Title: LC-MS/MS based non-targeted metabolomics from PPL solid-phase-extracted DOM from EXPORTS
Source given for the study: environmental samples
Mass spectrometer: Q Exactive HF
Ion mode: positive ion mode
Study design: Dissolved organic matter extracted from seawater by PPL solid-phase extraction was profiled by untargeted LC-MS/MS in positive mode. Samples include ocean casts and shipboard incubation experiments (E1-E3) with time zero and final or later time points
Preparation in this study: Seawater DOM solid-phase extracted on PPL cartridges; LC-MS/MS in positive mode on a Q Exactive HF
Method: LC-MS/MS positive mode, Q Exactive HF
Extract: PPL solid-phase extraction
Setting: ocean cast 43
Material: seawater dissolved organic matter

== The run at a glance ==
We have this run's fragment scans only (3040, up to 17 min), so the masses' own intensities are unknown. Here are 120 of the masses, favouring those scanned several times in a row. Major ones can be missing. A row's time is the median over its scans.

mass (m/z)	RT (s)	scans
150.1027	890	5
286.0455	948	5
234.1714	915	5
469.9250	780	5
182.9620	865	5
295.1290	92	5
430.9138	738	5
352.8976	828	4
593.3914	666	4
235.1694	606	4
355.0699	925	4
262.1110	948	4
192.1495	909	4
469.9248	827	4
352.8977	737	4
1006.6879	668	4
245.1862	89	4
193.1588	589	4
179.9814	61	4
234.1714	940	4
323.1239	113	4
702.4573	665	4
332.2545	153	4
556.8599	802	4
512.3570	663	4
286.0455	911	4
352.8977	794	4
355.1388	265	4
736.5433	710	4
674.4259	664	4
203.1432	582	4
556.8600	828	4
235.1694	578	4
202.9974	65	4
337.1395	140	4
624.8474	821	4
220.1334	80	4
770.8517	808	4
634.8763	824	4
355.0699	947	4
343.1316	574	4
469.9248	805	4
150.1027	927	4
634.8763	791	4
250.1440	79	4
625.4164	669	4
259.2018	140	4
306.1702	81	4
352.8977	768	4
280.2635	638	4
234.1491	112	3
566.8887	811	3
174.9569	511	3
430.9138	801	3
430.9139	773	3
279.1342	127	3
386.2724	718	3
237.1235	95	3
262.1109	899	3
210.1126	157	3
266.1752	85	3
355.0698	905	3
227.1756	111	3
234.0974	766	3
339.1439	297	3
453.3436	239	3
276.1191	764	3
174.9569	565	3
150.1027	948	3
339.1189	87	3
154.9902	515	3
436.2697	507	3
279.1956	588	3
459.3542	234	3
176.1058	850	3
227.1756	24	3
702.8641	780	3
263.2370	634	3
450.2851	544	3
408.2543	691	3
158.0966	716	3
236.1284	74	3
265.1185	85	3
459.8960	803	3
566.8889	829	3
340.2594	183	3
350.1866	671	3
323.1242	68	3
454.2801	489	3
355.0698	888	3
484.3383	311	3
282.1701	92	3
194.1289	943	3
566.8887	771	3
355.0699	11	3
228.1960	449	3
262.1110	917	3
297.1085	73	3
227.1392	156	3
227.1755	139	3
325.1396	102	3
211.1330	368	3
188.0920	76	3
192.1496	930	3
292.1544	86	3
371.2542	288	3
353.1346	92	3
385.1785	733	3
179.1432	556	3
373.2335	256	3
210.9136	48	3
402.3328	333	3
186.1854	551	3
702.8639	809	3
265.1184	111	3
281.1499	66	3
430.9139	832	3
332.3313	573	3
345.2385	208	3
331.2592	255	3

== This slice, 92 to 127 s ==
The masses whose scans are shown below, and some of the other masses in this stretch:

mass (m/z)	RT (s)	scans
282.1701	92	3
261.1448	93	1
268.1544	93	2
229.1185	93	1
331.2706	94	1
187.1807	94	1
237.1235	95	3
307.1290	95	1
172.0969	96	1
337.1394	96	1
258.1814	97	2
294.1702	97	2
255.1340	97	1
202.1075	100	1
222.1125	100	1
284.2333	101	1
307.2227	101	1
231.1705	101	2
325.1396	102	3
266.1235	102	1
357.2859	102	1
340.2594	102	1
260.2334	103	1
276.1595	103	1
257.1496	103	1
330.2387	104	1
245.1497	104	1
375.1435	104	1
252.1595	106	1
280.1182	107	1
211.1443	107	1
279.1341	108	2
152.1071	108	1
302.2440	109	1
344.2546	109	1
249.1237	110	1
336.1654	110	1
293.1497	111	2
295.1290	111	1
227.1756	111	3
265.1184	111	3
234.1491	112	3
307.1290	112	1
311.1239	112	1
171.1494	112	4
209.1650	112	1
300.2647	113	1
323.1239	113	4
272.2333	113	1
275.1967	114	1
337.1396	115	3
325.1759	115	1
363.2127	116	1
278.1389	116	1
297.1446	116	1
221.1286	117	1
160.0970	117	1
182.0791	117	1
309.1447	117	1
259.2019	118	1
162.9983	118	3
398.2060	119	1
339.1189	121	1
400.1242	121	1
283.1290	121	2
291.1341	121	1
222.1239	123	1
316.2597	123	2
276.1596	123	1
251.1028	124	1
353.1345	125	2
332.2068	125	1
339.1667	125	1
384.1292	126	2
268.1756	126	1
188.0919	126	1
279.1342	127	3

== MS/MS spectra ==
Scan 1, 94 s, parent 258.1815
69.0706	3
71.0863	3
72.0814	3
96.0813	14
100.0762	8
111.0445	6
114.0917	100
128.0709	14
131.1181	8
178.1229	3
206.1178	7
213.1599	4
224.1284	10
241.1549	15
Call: Composition C12H24N3O3+; not identified further. (p = 1.00) Class: Fatty Acyls.

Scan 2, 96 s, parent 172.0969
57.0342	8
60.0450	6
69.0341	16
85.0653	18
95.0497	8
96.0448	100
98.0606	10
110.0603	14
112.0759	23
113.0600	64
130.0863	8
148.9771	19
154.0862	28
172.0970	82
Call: Fragment formulas: 113.0600 C6H9O2+, 96.0448 C5H6NO+. Composition C8H14NO3+; not identified further. (p = 0.99)

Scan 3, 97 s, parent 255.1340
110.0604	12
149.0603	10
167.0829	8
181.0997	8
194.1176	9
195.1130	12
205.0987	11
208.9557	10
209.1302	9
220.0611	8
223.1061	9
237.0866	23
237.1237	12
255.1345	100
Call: Tentative composition C12H19N2O4+. (p = 0.60)

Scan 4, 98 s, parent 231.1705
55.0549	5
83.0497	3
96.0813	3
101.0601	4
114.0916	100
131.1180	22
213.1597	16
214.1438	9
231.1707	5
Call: Composition C11H23N2O3+; not identified further. (p = 0.96).
Chance of each structure for C11H22N2O3 [M+H]+: 6-(5-hydroxypentanoylamino)hexanamide, NC(=O)CCCCCNC(=O)CCCCO (25%) | other (75%)

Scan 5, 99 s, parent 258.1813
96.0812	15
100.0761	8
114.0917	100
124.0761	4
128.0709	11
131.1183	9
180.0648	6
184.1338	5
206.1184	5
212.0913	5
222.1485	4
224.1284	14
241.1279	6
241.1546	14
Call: C12H24N3O3+; most likely C12H23N3O3 as [M+H]+. No structure assigned. (p = 0.94). Class: Fatty Acyls.
Chance of each structure for C12H23N3O3 [M+H]+: NC(=O)CCCCCNC(=O)CCCCC(N)=O (in silico) (18%) | other (82%)

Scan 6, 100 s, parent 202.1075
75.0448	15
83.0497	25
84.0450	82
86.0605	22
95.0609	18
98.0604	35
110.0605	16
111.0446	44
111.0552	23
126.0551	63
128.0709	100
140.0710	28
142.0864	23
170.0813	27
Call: Composition C9H16NO4+; not identified further. (p = 1.00)

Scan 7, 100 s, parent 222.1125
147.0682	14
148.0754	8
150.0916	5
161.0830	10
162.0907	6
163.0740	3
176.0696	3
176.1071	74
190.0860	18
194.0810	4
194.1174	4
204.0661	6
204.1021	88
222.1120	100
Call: C12H16NO3+; most likely C12H15NO3 as [M+H]+. No structure assigned. (p = 0.91)

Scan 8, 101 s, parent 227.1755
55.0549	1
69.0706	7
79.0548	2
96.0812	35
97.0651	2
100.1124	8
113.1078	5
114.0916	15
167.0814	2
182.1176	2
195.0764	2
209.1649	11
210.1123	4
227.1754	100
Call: Fragments: 114.0916 C6H12NO+, 96.0812 C6H10N+. Composition C12H23N2O2+; not identified further. (p = 0.99)

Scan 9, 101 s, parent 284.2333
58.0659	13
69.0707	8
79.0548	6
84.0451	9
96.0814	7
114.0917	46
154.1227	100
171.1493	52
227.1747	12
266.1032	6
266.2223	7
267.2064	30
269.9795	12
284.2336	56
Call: C15H30N3O2+; most likely C15H29N3O2 as [M+H]+. No structure assigned. (p = 0.97)

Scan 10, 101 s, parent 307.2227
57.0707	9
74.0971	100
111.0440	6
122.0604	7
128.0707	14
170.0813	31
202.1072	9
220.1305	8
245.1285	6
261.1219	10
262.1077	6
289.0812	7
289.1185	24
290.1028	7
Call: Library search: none. Formula: undetermined. Fragments with one fitting formula: 74.0971 C4H12N+.

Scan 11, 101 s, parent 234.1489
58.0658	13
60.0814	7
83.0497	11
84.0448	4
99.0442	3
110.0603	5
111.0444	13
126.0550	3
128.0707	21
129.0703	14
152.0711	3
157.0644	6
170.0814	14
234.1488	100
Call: Assigned ions: 129.0703 C10H9+, 128.0707 C6H10NO2+. Composition C14H20NO2+; not identified further. (p = 0.93)

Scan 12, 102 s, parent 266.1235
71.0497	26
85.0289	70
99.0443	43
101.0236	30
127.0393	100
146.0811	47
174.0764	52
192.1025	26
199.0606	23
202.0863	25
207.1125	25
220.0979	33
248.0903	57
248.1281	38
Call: Tentative composition C10H20NO7+. The call may need more than this one scan. (p = 0.63)

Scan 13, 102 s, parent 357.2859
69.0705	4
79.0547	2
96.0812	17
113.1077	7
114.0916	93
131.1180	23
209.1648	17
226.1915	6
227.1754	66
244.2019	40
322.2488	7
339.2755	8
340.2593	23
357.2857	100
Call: C18H37N4O3+; most likely C18H36N4O3 as [M+H]+. No structure assigned. (p = 0.99).
Chance of each structure for C18H36N4O3 [M+H]+: NCCCCCC(=O)NCCCCCC(=O)NCCCCCC(N)=O (in silico) (21%) | other (79%)

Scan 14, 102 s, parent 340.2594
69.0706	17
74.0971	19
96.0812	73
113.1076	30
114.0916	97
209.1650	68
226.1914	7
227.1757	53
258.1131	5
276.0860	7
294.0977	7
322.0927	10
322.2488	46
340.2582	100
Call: Comes out with scan 13, and together they fit one molecule, C18H36N4O3, as [M+H]+ there and [M+H-NH3]+ here. From this scan alone: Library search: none. Formula: undetermined. Precursor loses H2O to 322.2488. Fragments with one fitting formula: 114.0916 C6H12NO+, 113.1076 C6H13N2+, 96.0812 C6H10N+, 74.0971 C4H12N+.

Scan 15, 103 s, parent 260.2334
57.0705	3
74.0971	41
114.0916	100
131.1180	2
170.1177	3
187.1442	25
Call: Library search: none. Ranked ion formulas (unconfirmed): C13H30N3O2+ 0.60. If right, neutral C13H29N3O2, [M+H]+. Under C13H30N3O2+: assigned ions: 187.1442 C9H19N2O2+, 114.0916 C6H12NO+, 74.0971 C4H12N+.

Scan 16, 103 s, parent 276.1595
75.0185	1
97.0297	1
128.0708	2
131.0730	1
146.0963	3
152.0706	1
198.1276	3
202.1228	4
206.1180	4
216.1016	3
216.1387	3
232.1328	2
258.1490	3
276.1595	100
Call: Assigned ions: 206.1180 C12H16NO2+, 202.1228 C13H16NO+, 198.1276 C14H16N+, 146.0963 C10H12N+. Composition C16H22NO3+; not identified further. (p = 0.96)

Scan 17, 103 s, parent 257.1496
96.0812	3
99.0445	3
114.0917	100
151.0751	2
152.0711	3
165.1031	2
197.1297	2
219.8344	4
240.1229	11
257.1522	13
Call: Composition C12H21N2O4+; not identified further. (p = 0.99)

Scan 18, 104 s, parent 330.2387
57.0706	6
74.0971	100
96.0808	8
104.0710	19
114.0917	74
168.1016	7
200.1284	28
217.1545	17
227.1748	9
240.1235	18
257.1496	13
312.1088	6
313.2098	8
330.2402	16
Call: Composition C16H32N3O4+; not identified further. (p = 0.94)

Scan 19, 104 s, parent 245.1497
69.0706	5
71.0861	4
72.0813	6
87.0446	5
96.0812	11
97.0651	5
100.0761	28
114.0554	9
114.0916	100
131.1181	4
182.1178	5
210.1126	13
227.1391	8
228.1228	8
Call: C11H21N2O4+; most likely C11H20N2O4 as [M+H]+. No structure assigned. (p = 0.87)

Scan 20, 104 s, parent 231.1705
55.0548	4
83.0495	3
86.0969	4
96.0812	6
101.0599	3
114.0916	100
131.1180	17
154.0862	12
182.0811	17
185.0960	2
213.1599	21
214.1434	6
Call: Composition C11H23N2O3+; not identified further. (p = 0.96).
Chance of each structure for C11H22N2O3 [M+H]+: 6-(5-hydroxypentanoylamino)hexanamide, NC(=O)CCCCCNC(=O)CCCCO (25%) | other (75%)

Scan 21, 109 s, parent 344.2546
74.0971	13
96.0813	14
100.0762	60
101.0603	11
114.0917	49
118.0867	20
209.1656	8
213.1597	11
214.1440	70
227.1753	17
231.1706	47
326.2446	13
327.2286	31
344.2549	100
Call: C17H34N3O4+; most likely C17H33N3O4 as [M+H]+. No structure assigned. (p = 0.98).
Chance of each structure for C17H33N3O4 [M+H]+: NCCCCCC(=O)NCCCCCC(=O)NCCCCC(=O)O (in silico) (14%) | CC(C)C(NC(=O)CCCCCNC(=O)CCCCCN)C(=O)O (in silico) (3%) | other (83%)

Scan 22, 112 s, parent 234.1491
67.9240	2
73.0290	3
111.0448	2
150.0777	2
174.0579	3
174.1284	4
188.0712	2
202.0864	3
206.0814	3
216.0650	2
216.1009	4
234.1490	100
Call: Fragment formulas: 174.1284 C12H16N+, 111.0448 C6H7O2+, 73.0290 C3H5O2+. Tentative composition C14H20NO2+.

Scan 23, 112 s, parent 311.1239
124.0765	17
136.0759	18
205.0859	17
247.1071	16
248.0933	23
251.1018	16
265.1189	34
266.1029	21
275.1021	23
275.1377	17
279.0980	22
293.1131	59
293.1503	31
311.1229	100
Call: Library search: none. Formula: undetermined. Precursor loses H2O to 293.1131, CH4O to 279.0980, CH3NO to 266.1029, CH2O2 to 265.1189. Fragments with one fitting formula: 136.0759 C8H10NO+, 124.0765 C7H10NO+.

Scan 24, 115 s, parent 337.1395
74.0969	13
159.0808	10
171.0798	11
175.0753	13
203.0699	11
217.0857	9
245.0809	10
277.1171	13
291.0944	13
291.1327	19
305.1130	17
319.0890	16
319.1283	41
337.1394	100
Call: Tentative composition C16H21N2O6+. This scan alone may not settle the call.

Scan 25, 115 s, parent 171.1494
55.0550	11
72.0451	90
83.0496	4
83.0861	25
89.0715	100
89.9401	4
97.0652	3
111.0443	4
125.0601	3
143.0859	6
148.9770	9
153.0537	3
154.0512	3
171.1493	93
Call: Fragment formulas: 89.0715 C3H9N2O+, 72.0451 C3H6NO+. C9H19N2O+; most likely C9H18N2O as [M+H]+. No structure assigned. (p = 0.89).
Chance of each structure for C9H18N2O [M+H]+: 3-Cyclohexyl-1,1-dimethylurea, CN(C)C(=O)NC1CCCCC1 (14%) | other (86%)

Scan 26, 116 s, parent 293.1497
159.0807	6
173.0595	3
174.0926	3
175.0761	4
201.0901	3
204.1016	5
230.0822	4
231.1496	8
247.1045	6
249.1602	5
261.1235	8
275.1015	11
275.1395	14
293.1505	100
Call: C15H21N2O4+; most likely C15H20N2O4 as [M+H]+. No structure assigned. (p = 0.81)

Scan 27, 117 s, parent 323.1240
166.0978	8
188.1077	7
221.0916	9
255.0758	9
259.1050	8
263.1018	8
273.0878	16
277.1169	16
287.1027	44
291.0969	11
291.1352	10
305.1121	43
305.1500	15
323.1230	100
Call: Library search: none. Formula: undetermined. Precursor loses 2 H2O to 287.1027. Fragments with one fitting formula: 166.0978 C8H12N3O+.

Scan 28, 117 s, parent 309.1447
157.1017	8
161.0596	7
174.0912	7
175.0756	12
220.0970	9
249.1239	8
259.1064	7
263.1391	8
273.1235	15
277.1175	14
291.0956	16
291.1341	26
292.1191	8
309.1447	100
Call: Tentative composition C15H21N2O5+. (p = 0.82)

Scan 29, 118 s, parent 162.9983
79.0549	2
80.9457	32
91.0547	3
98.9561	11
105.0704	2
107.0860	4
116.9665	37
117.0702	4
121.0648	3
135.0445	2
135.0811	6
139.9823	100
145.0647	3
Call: Reads as inorganic or metal-containing ion. (p = 0.80)

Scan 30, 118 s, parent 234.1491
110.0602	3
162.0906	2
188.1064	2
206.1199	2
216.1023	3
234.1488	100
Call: Composition C14H20NO2+; not identified further.

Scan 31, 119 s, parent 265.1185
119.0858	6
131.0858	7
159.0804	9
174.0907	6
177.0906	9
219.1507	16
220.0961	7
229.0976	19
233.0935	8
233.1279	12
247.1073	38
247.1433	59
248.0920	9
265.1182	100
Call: Composition C13H17N2O4+; not identified further. This scan alone may not settle the call.

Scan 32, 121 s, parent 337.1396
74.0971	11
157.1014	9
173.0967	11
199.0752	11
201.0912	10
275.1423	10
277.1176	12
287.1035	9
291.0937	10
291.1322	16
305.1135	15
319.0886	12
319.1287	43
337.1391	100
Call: C16H21N2O6+; most likely C16H20N2O6 as [M+H]+. No structure assigned. (p = 0.81)

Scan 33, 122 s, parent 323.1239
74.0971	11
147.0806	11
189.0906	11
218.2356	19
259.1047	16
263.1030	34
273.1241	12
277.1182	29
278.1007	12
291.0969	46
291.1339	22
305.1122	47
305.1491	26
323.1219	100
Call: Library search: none. Formula: undetermined. Precursor loses CH2O2 to 277.1182, C2H4O2 to 263.1030. Fragments with one fitting formula: 147.0806 C10H11O+, 74.0971 C4H12N+.

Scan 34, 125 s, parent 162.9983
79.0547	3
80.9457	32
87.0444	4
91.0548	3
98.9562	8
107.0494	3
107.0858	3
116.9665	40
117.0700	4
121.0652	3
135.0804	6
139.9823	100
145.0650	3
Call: Reads as inorganic or metal-containing ion. (p = 0.80)

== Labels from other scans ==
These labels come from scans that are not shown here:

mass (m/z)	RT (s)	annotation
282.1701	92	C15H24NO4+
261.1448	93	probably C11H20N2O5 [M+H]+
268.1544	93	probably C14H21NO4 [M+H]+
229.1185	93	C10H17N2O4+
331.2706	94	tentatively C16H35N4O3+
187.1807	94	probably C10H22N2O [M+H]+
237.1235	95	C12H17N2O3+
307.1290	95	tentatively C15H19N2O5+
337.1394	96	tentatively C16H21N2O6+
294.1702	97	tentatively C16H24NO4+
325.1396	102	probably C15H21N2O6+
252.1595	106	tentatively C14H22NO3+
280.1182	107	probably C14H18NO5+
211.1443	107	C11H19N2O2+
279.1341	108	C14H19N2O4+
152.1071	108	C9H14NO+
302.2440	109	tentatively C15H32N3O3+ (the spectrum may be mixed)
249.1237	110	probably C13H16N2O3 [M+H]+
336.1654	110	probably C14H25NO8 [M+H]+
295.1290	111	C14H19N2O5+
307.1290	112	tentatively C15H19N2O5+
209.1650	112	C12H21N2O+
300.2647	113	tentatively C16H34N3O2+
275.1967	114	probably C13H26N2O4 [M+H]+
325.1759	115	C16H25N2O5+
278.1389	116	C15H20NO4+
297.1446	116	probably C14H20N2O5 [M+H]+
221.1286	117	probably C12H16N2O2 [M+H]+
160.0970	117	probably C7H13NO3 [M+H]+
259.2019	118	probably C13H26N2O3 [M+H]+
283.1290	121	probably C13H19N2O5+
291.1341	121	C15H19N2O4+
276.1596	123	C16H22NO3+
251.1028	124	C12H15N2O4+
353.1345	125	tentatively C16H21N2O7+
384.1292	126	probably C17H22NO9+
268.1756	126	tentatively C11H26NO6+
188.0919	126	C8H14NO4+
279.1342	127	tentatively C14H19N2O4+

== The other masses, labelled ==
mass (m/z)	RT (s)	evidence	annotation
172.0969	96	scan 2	C8H14NO3+
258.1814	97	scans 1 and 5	probably C12H23N3O3 [M+H]+
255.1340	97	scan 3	tentatively C12H19N2O4+
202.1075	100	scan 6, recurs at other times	C9H16NO4+ (perhaps background, or a peak's tail)
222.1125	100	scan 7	probably C12H15NO3 [M+H]+
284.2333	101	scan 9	probably C15H29N3O2 [M+H]+
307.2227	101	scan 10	unassigned
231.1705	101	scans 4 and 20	C11H23N2O3+
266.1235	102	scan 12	tentatively C10H20NO7+
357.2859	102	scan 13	probably C18H36N4O3 [M+H]+
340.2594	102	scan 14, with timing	probably [M+H-NH3]+ of the molecule that gives 357.2859 (C18H36N4O3)
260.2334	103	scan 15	unassigned
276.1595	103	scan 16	C16H22NO3+
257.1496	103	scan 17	C12H21N2O4+
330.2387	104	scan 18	C16H32N3O4+
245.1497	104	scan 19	probably C11H20N2O4 [M+H]+
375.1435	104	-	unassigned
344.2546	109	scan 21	probably C17H33N3O4 [M+H]+
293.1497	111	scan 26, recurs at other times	probably C15H20N2O4 [M+H]+ (perhaps background, or a peak's tail)
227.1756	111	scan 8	C12H23N2O2+
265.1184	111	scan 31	probably C13H17N2O4+
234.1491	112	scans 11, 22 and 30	C14H20NO2+
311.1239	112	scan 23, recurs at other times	unassigned (perhaps background, or a peak's tail)
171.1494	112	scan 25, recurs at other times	probably C9H18N2O [M+H]+ (perhaps background, or a peak's tail)
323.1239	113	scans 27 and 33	unassigned
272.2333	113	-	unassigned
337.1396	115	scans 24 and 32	probably C16H20N2O6 [M+H]+
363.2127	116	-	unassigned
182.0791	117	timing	probably [M+Na]+ of the molecule that gives 160.0970 (C7H13NO3)
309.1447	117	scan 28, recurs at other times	tentatively C15H21N2O5+ (perhaps background, or a peak's tail)
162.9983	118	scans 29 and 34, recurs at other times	probably an inorganic or metal-containing ion (perhaps background, or a peak's tail)
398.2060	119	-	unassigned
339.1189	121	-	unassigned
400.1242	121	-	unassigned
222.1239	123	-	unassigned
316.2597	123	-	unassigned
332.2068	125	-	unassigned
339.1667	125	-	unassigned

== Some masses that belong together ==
- At 102 s, 2 masses probably come from one molecule, C18H36N4O3: 357.2859 [M+H]+ and 340.2594 [M+H-NH3]+.
- At 117 s, 2 masses probably come from one molecule, C7H13NO3: 160.0970 [M+H]+ and 182.0791 [M+Na]+.